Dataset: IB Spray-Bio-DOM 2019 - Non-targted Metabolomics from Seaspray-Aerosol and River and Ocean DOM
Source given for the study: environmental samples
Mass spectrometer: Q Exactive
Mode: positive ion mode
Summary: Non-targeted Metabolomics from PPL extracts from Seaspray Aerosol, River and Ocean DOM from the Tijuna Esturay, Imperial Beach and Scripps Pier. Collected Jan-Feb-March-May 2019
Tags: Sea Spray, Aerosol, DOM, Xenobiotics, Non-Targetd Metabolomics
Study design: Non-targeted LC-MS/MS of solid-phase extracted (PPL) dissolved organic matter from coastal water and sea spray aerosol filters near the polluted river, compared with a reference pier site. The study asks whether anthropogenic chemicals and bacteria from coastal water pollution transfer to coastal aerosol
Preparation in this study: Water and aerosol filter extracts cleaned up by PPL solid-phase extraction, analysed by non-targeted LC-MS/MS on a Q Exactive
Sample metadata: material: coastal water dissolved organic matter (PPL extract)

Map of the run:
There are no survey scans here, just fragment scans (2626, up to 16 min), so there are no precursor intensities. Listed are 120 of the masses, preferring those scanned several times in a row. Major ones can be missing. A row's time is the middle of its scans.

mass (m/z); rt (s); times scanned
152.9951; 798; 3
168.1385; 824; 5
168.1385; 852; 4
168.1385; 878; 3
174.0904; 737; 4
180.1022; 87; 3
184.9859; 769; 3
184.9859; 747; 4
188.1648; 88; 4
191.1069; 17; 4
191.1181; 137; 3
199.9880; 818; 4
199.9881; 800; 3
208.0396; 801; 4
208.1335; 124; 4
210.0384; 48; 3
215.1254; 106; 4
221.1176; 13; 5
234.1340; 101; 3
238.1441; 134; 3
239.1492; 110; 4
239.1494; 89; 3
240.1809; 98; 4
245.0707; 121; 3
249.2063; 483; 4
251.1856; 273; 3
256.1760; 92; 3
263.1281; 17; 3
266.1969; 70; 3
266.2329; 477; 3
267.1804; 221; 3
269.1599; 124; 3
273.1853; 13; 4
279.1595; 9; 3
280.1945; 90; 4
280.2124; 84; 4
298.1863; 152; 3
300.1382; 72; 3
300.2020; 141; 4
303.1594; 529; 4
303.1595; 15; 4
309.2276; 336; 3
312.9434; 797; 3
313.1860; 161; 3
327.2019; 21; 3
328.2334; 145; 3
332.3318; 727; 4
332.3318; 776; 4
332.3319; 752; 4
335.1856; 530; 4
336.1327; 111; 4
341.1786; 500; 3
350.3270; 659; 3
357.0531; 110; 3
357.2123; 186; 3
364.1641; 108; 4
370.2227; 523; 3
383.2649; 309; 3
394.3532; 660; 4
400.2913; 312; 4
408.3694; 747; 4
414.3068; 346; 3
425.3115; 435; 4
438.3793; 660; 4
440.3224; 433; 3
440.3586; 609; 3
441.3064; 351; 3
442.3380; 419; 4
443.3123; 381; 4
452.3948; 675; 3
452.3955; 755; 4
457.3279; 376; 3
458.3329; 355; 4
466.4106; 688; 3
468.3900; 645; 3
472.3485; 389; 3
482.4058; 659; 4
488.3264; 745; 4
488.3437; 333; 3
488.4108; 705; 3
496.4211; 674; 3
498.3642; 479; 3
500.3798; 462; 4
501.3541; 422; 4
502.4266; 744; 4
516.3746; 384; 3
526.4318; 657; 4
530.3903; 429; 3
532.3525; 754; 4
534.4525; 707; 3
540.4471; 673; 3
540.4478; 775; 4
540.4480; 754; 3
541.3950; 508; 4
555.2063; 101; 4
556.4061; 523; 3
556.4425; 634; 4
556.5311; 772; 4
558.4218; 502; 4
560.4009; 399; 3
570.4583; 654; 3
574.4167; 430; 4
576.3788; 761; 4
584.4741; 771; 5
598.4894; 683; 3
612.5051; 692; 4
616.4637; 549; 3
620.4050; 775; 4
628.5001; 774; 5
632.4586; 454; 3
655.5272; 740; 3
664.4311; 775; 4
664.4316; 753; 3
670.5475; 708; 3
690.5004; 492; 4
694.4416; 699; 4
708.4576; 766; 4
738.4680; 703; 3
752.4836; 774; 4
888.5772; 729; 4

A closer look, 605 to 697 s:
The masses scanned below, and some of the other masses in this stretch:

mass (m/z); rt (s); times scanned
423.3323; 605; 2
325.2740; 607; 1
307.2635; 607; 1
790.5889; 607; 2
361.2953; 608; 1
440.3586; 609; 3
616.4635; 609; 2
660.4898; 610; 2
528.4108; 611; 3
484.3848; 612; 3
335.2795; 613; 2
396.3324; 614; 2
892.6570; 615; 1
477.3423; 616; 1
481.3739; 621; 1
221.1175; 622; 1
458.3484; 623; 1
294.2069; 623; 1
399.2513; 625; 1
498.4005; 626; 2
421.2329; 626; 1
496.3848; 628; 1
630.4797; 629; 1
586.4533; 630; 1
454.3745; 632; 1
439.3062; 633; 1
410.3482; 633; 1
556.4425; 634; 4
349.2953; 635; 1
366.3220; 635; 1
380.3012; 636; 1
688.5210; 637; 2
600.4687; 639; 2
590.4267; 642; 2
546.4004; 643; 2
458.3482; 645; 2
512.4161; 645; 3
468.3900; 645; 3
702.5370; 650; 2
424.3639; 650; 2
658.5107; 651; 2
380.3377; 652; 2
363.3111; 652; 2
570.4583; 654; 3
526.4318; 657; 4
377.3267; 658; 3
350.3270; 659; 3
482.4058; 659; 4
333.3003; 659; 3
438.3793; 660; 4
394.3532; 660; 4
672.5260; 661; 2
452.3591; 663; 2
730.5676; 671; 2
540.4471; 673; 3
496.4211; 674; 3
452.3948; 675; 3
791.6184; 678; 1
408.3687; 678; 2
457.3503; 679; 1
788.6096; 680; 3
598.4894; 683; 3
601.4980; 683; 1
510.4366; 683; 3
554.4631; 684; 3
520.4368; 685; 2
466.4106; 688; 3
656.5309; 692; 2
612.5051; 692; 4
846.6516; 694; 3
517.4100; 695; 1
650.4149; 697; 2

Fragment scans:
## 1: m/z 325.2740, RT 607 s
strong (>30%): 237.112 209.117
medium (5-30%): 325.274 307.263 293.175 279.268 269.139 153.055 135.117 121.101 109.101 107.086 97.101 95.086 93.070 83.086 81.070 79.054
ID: Composition C20H37O3+; not identified further. This scan alone may not settle the call. Much of the strong signal is not assigned to this ion.

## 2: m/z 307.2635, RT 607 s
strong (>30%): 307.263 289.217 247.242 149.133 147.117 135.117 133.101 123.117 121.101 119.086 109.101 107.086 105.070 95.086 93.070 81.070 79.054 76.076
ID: Composition C20H35O2+; not identified further.
Fragment ions: 307.263 C20H35O2+ (precursor); 247.242 C18H31+; 149.133 C11H17+; 147.117 C11H15+; 135.117 C10H15+; 133.101 C10H13+; 123.117 C9H15+; 121.101 C9H13+; 119.086 C9H11+; 109.101 C8H13+; 107.086 C8H11+; 105.070 C8H9+; 95.086 C7H11+; 93.070 C7H9+; 81.070 C6H9+; 79.054 C6H7+

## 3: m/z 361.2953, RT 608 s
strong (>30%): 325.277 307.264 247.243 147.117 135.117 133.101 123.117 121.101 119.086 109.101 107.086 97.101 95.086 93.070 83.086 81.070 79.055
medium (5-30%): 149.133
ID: Likely formula C20H40O5 ([M+H]+, ion C20H41O5+).
Fragment ions: 307.264 C20H35O2+; 247.243 C18H31+; 149.133 C11H17+; 147.117 C11H15+; 135.117 C10H15+; 133.101 C10H13+; 123.117 C9H15+; 121.101 C9H13+; 119.086 C9H11+; 109.101 C8H13+; 107.086 C8H11+; 97.101 C7H13+; 95.086 C7H11+; 93.070 C7H9+; 83.086 C6H11+; 81.070 C6H9+; 79.055 C6H7+

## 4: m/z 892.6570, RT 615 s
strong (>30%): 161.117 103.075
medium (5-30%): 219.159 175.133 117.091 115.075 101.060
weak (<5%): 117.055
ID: Likely formula C44H90O16 ([M+NH4]+, ion C44H94NO16+).
Possible structures for C44H90O16 [M+NH4]+ (probability): CC(O)COC(C)COC(C)COC(C)COC(C)COC(C)COC(C)COC(C)COC(C)COC(C)COC(C)COC(C)COC(C)COC(C)COCCO (in silico): 6%; CC(CO)OCC(C)OCC(C)OCC(C)OCC(C)OCC(C)OCC(C)OCC(C)OCC(C)OCC(C)OCC(C)OCC(C)OCC(C)OCC(C)OCCO (in silico): 5%; something else: 89%
Fragment ions: 219.159 C11H23O4+; 175.133 C9H19O3+; 161.117 C8H17O3+; 117.091 C6H13O2+; 115.075 C6H11O2+; 103.075 C5H11O2+; 101.060 C5H9O2+

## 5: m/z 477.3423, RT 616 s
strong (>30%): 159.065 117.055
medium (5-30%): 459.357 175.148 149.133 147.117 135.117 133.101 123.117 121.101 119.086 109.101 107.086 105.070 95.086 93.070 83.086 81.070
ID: Tentative formulas, best first: C25H49O8+ 0.74. If right, neutral C25H48O8, [M+H]+. Under C25H49O8+: assigned ions: 175.148 C13H19+, 159.065 C7H11O4+, 149.133 C11H17+, 147.117 C11H15+, 135.117 C10H15+, 133.101 C10H13+, 123.117 C9H15+, 121.101 C9H13+, 119.086 C9H11+, 117.055 C5H9O3+, 109.101 C8H13+, 107.086 C8H11+, 105.070 C8H9+, 95.086 C7H11+, 93.070 C7H9+, 83.086 C6H11+, 81.070 C6H9+. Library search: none.

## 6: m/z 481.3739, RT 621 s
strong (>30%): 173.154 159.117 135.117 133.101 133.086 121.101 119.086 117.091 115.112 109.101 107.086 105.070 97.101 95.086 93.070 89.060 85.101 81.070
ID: Likely formula C25H52O8 ([M+H]+, ion C25H53O8+). This scan alone may not settle the call.
Possible structures for C25H52O8 [M+H]+ (probability): CCCCOCC(C)OCC(C)OCC(C)OCC(C)OCC(C)OCC(C)OCC(C)O: 12%; something else: 88%
Fragment ions: 173.154 C10H21O2+; 159.117 C12H15+; 135.117 C10H15+; 133.101 C10H13+; 133.086 C6H13O3+; 121.101 C9H13+; 119.086 C9H11+; 117.091 C6H13O2+; 115.112 C7H15O+; 109.101 C8H13+; 107.086 C8H11+; 105.070 C8H9+; 97.101 C7H13+; 95.086 C7H11+; 93.070 C7H9+; 89.060 C4H9O2+; 85.101 C6H13+; 81.070 C6H9+

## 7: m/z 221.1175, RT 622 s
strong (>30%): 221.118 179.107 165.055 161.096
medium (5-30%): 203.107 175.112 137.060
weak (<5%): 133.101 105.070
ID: Composition C13H17O3+; not identified further.
Fragment ions: 221.118 C13H17O3+ (precursor); 203.107 C13H15O2+; 179.107 C11H15O2+; 175.112 C12H15O+; 165.055 C9H9O3+; 161.096 C11H13O+; 137.060 C8H9O2+

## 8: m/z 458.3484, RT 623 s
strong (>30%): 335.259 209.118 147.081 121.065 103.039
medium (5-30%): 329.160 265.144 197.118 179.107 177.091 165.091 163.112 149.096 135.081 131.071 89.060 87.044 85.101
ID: Likely formula C25H44O6 ([M+NH4]+, ion C25H48NO6+).
Possible structures for C25H44O6 [M+NH4]+ (probability): CCCCCCC(C)(C)c1ccc(OCCOCCOCCOCCOCCO)cc1: 10%; CCCCCCCCCc1ccc(OCCOCCOCCOCCOCCO)cc1: 9%; something else: 81%
Fragment ions: 209.118 C12H17O3+; 197.118 C11H17O3+; 179.107 C11H15O2+; 177.091 C11H13O2+; 165.091 C10H13O2+; 163.112 C11H15O+; 149.096 C10H13O+; 147.081 C10H11O+; 135.081 C9H11O+; 131.071 C6H11O3+; 121.065 C8H9O+; 103.039 C4H7O3+; 87.044 C4H7O2+; 85.101 C6H13+

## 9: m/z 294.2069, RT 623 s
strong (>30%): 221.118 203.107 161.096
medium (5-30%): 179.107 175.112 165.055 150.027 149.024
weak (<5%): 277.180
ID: Composition C17H28NO3+; not identified further.
Fragment ions: 221.118 C13H17O3+; 179.107 C11H15O2+; 175.112 C12H15O+; 165.055 C9H9O3+; 161.096 C11H13O+; 149.024 C8H5O3+

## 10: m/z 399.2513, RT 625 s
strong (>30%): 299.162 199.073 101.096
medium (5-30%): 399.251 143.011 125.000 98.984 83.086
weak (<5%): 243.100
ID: C18H39O7P, seen as [M+H]+. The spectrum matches Tri(butoxyethyl)phosphate, CCCCOCCOP(=O)(OCCOCCCC)OCCOCCCC (MSI level 2).
Fragment ions: 399.251 C18H40O7P+ (precursor); 299.162 C12H28O6P+ (piece *OP(=O)(OCCOCCCC)OCCOCCCC); 243.100 C8H20O6P+; 199.073 C6H16O5P+; 143.011 C2H8O5P+; 125.000 C2H6O4P+; 101.096 C6H13O+ (piece *CCOCCCC); 98.984 H4O4P+; 83.086 C6H11+

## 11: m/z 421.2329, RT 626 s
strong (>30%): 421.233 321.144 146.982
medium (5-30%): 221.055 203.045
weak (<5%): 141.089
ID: Likely formula C18H39O7P ([M+Na]+, ion C18H39NaO7P+). Class: Organic phosphoric acids and derivatives.
Possible structures for C18H39O7P [M+Na]+ (probability): Tri(butoxyethyl)phosphate, CCCCOCCOP(=O)(OCCOCCCC)OCCOCCCC: 17%; something else: 83%
Fragment ions: 421.233 C18H39NaO7P+ (precursor); 321.144 C12H27NaO6P+; 221.055 C6H15NaO5P+; 203.045 C6H13NaO4P+; 146.982 C2H5NaO4P+; 141.089 C6H14NaO2+

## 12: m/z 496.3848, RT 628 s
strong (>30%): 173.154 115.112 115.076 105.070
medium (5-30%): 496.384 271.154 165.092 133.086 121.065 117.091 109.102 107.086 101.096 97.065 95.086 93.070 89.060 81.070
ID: Ion formula probably C25H54NO8+. The call may need more than this one scan.
Fragment ions: 496.384 C25H54NO8+ (precursor); 271.154 C14H23O5+; 173.154 C10H21O2+; 165.092 C10H13O2+; 133.086 C6H13O3+; 121.065 C8H9O+; 117.091 C6H13O2+; 115.112 C7H15O+; 115.076 C6H11O2+; 109.102 C8H13+; 107.086 C8H11+; 105.070 C8H9+; 101.096 C6H13O+; 97.065 C6H9O+; 95.086 C7H11+; 93.070 C7H9+; 89.060 C4H9O2+; 81.070 C6H9+

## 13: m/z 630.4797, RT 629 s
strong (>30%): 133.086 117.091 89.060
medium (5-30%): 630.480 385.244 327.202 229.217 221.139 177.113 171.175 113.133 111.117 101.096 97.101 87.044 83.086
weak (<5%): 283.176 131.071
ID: Level 3: related to the [M+NH4]+ ion of Polidocanol, CCCCCCCCCCCCOCCOCCOCCOCCOCCOCCOCCOCCOCCO, with +CH2O (+30.0106 Da). So [M+NH4]+ of C31H64O11. Treat the relationship as a lead only.
Fragment ions: 630.480 C31H68NO11+ (precursor); 327.202 C14H31O8+; 283.176 C12H27O7+; 221.139 C10H21O5+; 177.113 C8H17O4+; 133.086 C6H13O3+; 131.071 C6H11O3+; 117.091 C6H13O2+; 113.133 C8H17+; 111.117 C8H15+; 101.096 C6H13O+; 97.101 C7H13+; 89.060 C4H9O2+; 87.044 C4H7O2+; 83.086 C6H11+

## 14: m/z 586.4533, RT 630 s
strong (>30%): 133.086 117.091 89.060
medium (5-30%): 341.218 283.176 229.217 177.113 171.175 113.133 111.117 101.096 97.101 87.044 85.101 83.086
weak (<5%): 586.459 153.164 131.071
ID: Likely formula C29H60O10 ([M+NH4]+, ion C29H64NO10+).
Possible structures for C29H60O10 [M+NH4]+ (probability): CCCCCCCCOCC(C)OCC(C)OCC(C)OCCOCCOCCOCCOCCOCCO (in silico): 21%; something else: 79%
Fragment ions: 586.459 C29H64NO10+ (precursor); 341.218 C15H33O8+; 283.176 C12H27O7+; 229.217 C14H29O2+; 177.113 C8H17O4+; 171.175 C11H23O+; 133.086 C6H13O3+; 117.091 C6H13O2+; 113.133 C8H17+; 111.117 C8H15+; 101.096 C6H13O+; 97.101 C7H13+; 89.060 C4H9O2+; 87.044 C4H7O2+; 85.101 C6H13+; 83.086 C6H11+

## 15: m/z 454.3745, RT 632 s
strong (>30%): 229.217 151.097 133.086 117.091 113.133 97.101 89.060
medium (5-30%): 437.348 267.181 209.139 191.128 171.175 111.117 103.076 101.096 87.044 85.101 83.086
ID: Likely formula C23H48O7 ([M+NH4]+, ion C23H52NO7+).
Possible structures for C23H48O7 [M+NH4]+ (probability): CCCCCCCCOCC(C)OCC(C)OCC(C)OCCOCCOCCO (in silico): 19%; something else: 81%
Fragment ions: 437.348 C23H49O7+; 267.181 C12H27O6+; 229.217 C14H29O2+; 209.139 C9H21O5+; 191.128 C9H19O4+; 171.175 C11H23O+; 151.097 C6H15O4+; 133.086 C6H13O3+; 117.091 C6H13O2+; 113.133 C8H17+; 111.117 C8H15+; 103.076 C5H11O2+; 101.096 C6H13O+; 97.101 C7H13+; 89.060 C4H9O2+; 87.044 C4H7O2+; 85.101 C6H13+; 83.086 C6H11+

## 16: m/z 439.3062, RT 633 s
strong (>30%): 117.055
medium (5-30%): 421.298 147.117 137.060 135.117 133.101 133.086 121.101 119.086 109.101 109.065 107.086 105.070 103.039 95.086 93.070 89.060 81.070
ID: Composition C25H43O6+; not identified further.
Fragment ions: 147.117 C11H15+; 137.060 C8H9O2+; 135.117 C10H15+; 133.101 C10H13+; 121.101 C9H13+; 119.086 C9H11+; 117.055 C5H9O3+; 109.101 C8H13+; 109.065 C7H9O+; 107.086 C8H11+; 105.070 C8H9+; 103.039 C4H7O3+; 95.086 C7H11+; 93.070 C7H9+; 81.070 C6H9+

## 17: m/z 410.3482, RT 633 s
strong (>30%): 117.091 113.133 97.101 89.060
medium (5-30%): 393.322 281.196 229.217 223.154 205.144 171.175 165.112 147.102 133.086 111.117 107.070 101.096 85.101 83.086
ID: Likely formula C21H44O6 ([M+NH4]+, ion C21H48NO6+).
Possible structures for C21H44O6 [M+NH4]+ (probability): CCCCCCCCOCC(C)OCC(C)OCC(C)OCCOCCO (in silico): 10%; something else: 90%
Fragment ions: 393.322 C21H45O6+; 281.196 C13H29O6+; 223.154 C10H23O5+; 205.144 C10H21O4+; 171.175 C11H23O+; 165.112 C7H17O4+; 147.102 C7H15O3+; 117.091 C6H13O2+; 113.133 C8H17+; 111.117 C8H15+; 107.070 C4H11O3+; 101.096 C6H13O+; 97.101 C7H13+; 85.101 C6H13+; 83.086 C6H11+

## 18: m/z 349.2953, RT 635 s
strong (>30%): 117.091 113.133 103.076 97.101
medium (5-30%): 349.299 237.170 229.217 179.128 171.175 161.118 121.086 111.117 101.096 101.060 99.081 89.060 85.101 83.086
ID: Likely formula C19H40O5 ([M+H]+, ion C19H41O5+).
Possible structures for C19H40O5 [M+H]+ (probability): CCCCCCCCOCC(C)OCC(C)OCC(C)OCCO (in silico): 10%; something else: 90%
Fragment ions: 349.299 C19H41O5+ (precursor); 237.170 C11H25O5+; 229.217 C14H29O2+; 179.128 C8H19O4+; 171.175 C11H23O+; 161.118 C8H17O3+; 121.086 C5H13O3+; 117.091 C6H13O2+; 113.133 C8H17+; 111.117 C8H15+; 103.076 C5H11O2+; 101.096 C6H13O+; 101.060 C5H9O2+; 99.081 C6H11O+; 97.101 C7H13+; 85.101 C6H13+; 83.086 C6H11+

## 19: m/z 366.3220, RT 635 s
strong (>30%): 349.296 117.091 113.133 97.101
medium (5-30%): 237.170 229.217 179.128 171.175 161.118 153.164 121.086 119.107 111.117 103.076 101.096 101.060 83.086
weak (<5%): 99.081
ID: Elutes with scan 18, and the two masses fit one molecule, C19H40O5, as [M+H]+ there and [M+NH4]+ here. The ion is then C19H44NO5+.
Fragment ions: 349.296 C19H41O5+; 237.170 C11H25O5+; 179.128 C8H19O4+; 171.175 C11H23O+; 161.118 C8H17O3+; 153.164 C11H21+; 121.086 C5H13O3+; 119.107 C6H15O2+; 117.091 C6H13O2+; 113.133 C8H17+; 111.117 C8H15+; 103.076 C5H11O2+; 101.096 C6H13O+; 101.060 C5H9O2+; 99.081 C6H11O+; 97.101 C7H13+; 83.086 C6H11+

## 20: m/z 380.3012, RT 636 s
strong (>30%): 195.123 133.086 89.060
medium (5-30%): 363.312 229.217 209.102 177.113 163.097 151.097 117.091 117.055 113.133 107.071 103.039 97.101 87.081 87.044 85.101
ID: Likely formula C19H38O6 ([M+NH4]+, ion C19H42NO6+).
Possible structures for C19H38O6 [M+NH4]+ (probability): 2-[2-[2-(2-undecoxyethoxy)ethoxy]ethoxy]acetic acid, CCCCCCCCCCCOCCOCCOCCOCC(=O)O: 11%; something else: 89%
Fragment ions: 229.217 C14H29O2+; 209.102 C8H17O6+; 195.123 C8H19O5+; 177.113 C8H17O4+; 163.097 C7H15O4+; 151.097 C6H15O4+; 133.086 C6H13O3+; 117.091 C6H13O2+; 117.055 C5H9O3+; 113.133 C8H17+; 107.071 C4H11O3+; 103.039 C4H7O3+; 97.101 C7H13+; 89.060 C4H9O2+; 87.081 C5H11O+; 87.044 C4H7O2+; 85.101 C6H13+

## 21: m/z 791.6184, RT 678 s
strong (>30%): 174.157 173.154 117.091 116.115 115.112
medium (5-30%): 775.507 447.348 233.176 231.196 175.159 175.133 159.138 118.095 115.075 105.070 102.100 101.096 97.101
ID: By mass alone: 173.154 C10H21O2+, 159.138 C9H19O2+, 117.091 C6H13O2+, 115.112 C7H15O+, 115.075 C6H11O2+, 105.070 C8H9+, 101.096 C6H13O+, 97.101 C7H13+. No formula scored well. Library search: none.

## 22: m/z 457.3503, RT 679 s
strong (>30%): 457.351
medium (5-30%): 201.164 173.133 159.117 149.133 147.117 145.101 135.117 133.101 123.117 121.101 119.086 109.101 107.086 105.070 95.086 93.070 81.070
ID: By mass alone: 173.133 C13H17+, 159.117 C12H15+, 149.133 C11H17+, 147.117 C11H15+, 145.101 C11H13+, 135.117 C10H15+, 133.101 C10H13+, 123.117 C9H15+, 121.101 C9H13+, 119.086 C9H11+, 109.101 C8H13+, 107.086 C8H11+, 105.070 C8H9+, 95.086 C7H11+, 93.070 C7H9+, 81.070 C6H9+. No formula scored well. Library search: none.

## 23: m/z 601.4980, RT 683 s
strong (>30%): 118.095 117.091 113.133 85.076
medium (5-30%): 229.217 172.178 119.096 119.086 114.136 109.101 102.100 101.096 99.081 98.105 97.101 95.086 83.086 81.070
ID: By mass alone: 119.086 C9H11+, 117.091 C6H13O2+, 113.133 C8H17+, 109.101 C8H13+, 101.096 C6H13O+, 99.081 C6H11O+, 97.101 C7H13+, 95.086 C7H11+, 85.076 C4H9N2+, 83.086 C6H11+, 81.070 C6H9+. No formula scored well. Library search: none.

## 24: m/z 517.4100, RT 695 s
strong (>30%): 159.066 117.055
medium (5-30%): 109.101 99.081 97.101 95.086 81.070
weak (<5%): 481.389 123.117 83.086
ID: Tentative formulas, best first: C29H57O7+ 0.83. If right, neutral C29H56O7, [M+H]+. Under C29H57O7+: fragment formulas: 159.066 C7H11O4+, 117.055 C5H9O3+, 109.101 C8H13+, 99.081 C6H11O+, 97.101 C7H13+, 95.086 C7H11+, 83.086 C6H11+, 81.070 C6H9+. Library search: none.

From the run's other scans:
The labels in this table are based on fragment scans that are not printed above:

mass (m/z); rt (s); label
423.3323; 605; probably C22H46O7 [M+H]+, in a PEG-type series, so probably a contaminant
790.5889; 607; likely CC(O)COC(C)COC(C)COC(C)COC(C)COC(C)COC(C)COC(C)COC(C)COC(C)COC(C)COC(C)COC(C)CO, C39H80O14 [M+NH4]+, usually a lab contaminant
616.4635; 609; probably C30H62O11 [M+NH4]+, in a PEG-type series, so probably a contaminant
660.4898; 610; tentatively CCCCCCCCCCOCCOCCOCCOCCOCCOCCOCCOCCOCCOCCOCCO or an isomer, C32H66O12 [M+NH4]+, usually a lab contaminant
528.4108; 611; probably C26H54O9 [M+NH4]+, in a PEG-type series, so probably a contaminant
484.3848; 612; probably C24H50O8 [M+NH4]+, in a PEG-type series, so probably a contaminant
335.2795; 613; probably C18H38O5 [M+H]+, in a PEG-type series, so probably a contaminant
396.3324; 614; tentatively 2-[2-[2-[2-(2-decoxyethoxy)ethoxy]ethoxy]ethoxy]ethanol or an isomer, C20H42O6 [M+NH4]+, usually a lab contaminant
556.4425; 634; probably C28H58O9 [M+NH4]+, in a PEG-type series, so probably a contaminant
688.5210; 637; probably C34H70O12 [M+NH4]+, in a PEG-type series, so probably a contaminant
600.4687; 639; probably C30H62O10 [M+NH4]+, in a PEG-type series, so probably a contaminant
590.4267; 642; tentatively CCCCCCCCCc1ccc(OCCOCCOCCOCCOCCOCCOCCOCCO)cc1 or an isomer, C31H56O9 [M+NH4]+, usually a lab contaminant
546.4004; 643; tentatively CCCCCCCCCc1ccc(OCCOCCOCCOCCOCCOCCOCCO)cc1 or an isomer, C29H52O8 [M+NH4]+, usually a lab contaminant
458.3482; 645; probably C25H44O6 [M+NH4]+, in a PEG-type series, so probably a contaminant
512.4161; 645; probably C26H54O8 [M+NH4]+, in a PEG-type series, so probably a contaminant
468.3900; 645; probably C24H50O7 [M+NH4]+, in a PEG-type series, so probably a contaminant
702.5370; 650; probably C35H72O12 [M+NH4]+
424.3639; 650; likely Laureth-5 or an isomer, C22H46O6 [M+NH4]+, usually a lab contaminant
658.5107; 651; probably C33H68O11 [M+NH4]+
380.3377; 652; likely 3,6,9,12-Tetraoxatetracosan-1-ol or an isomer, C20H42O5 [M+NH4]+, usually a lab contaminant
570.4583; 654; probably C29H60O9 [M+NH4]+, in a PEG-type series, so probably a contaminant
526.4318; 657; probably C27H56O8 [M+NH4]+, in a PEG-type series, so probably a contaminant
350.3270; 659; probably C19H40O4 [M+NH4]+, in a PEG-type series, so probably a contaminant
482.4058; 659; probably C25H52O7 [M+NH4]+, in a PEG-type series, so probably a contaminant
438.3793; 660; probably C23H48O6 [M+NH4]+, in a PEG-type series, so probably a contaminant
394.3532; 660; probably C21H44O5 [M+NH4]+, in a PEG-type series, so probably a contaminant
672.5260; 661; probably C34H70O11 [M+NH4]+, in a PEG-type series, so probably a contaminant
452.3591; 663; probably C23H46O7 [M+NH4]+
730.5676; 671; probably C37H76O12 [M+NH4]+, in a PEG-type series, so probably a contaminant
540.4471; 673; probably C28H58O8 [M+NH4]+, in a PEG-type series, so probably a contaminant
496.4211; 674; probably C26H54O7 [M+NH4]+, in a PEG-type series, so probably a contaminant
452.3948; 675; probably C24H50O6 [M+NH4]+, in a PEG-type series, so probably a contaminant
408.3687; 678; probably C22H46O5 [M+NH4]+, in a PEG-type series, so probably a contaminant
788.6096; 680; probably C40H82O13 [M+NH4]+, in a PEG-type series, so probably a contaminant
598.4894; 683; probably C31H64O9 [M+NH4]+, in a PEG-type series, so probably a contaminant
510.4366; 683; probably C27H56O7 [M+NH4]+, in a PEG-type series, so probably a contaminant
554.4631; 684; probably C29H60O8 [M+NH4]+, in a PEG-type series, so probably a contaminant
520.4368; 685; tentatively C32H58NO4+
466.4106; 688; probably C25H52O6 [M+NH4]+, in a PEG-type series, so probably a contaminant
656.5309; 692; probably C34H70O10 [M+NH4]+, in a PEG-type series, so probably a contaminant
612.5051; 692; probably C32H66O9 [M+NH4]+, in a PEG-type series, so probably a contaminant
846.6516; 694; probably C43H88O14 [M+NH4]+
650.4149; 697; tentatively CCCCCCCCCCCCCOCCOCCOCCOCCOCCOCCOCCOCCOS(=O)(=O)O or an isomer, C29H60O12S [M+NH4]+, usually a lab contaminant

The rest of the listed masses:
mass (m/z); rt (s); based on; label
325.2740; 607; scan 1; probably C20H37O3+ (the spectrum may be mixed)
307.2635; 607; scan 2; C20H35O2+
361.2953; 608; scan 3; probably C20H40O5 [M+H]+
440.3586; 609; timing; probably [M+NH4]+ of the molecule that gives 423.3323 (C22H46O7), in a PEG-type series, so probably a contaminant
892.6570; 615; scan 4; probably C44H90O16 [M+NH4]+
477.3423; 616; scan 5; not assigned
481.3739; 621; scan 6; probably C25H52O8 [M+H]+
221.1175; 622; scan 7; C13H17O3+
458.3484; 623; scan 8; probably C25H44O6 [M+NH4]+, in a PEG-type series, so probably a contaminant
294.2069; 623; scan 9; C17H28NO3+
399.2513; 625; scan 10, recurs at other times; putatively Tri(butoxyethyl)phosphate, C18H39O7P [M+H]+, usually a lab contaminant (perhaps background, or a peak's tail)
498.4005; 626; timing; probably [M+NH4]+ of the molecule that gives 481.3739 (C25H52O8)
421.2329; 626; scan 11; probably C18H39O7P [M+Na]+
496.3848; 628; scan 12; tentatively C25H54NO8+
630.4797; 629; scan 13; probably C31H64O11 [M+NH4]+, in a PEG-type series, so probably a contaminant
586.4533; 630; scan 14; probably C29H60O10 [M+NH4]+, in a PEG-type series, so probably a contaminant
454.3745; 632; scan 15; probably C23H48O7 [M+NH4]+, in a PEG-type series, so probably a contaminant
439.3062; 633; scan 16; C25H43O6+
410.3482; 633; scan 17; probably C21H44O6 [M+NH4]+, in a PEG-type series, so probably a contaminant
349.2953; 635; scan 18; probably C19H40O5 [M+H]+
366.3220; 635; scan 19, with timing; probably [M+NH4]+ of the molecule that gives 349.2953 (C19H40O5)
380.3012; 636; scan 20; probably C19H38O6 [M+NH4]+
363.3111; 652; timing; probably [M+H]+ of the molecule that gives 380.3377 (likely 3,6,9,12-Tetraoxatetracosan-1-ol or an isomer), usually a lab contaminant
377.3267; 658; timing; probably [M+H]+ of the molecule that gives 394.3532 (C21H44O5), in a PEG-type series, so probably a contaminant
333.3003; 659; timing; probably [M+H]+ of the molecule that gives 350.3270 (C19H40O4), in a PEG-type series, so probably a contaminant
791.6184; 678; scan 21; not assigned
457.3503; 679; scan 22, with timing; probably [M+Na]+ of the molecule that gives 452.3948 (C24H50O6), in a PEG-type series, so probably a contaminant
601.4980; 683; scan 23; not assigned
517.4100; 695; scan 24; not assigned

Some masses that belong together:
- At 605 s, 2 masses probably come from one molecule, C22H46O7, in a PEG-type series, so probably a contaminant: 423.3323 [M+H]+ and 440.3586 [M+NH4]+.
- At 621 s, 2 masses probably come from one molecule, C25H52O8: 481.3739 [M+H]+ and 498.4005 [M+NH4]+.
- At 635 s, 2 masses probably come from one molecule, C19H40O5: 349.2953 [M+H]+ and 366.3220 [M+NH4]+.
- At 652 s, 2 masses probably come from one molecule, likely 3,6,9,12-Tetraoxatetracosan-1-ol or an isomer (C20H42O5), usually a lab contaminant: 380.3377 [M+NH4]+ and 363.3111 [M+H]+.
- At 659 s, 2 masses probably come from one molecule, C19H40O4, in a PEG-type series, so probably a contaminant: 350.3270 [M+NH4]+ and 333.3003 [M+H]+.
- At 660 s, 2 masses probably come from one molecule, C21H44O5, in a PEG-type series, so probably a contaminant: 394.3532 [M+NH4]+ and 377.3267 [M+H]+.
- At 675 s, 2 masses probably come from one molecule, C24H50O6, in a PEG-type series, so probably a contaminant: 452.3948 [M+NH4]+ and 457.3503 [M+Na]+.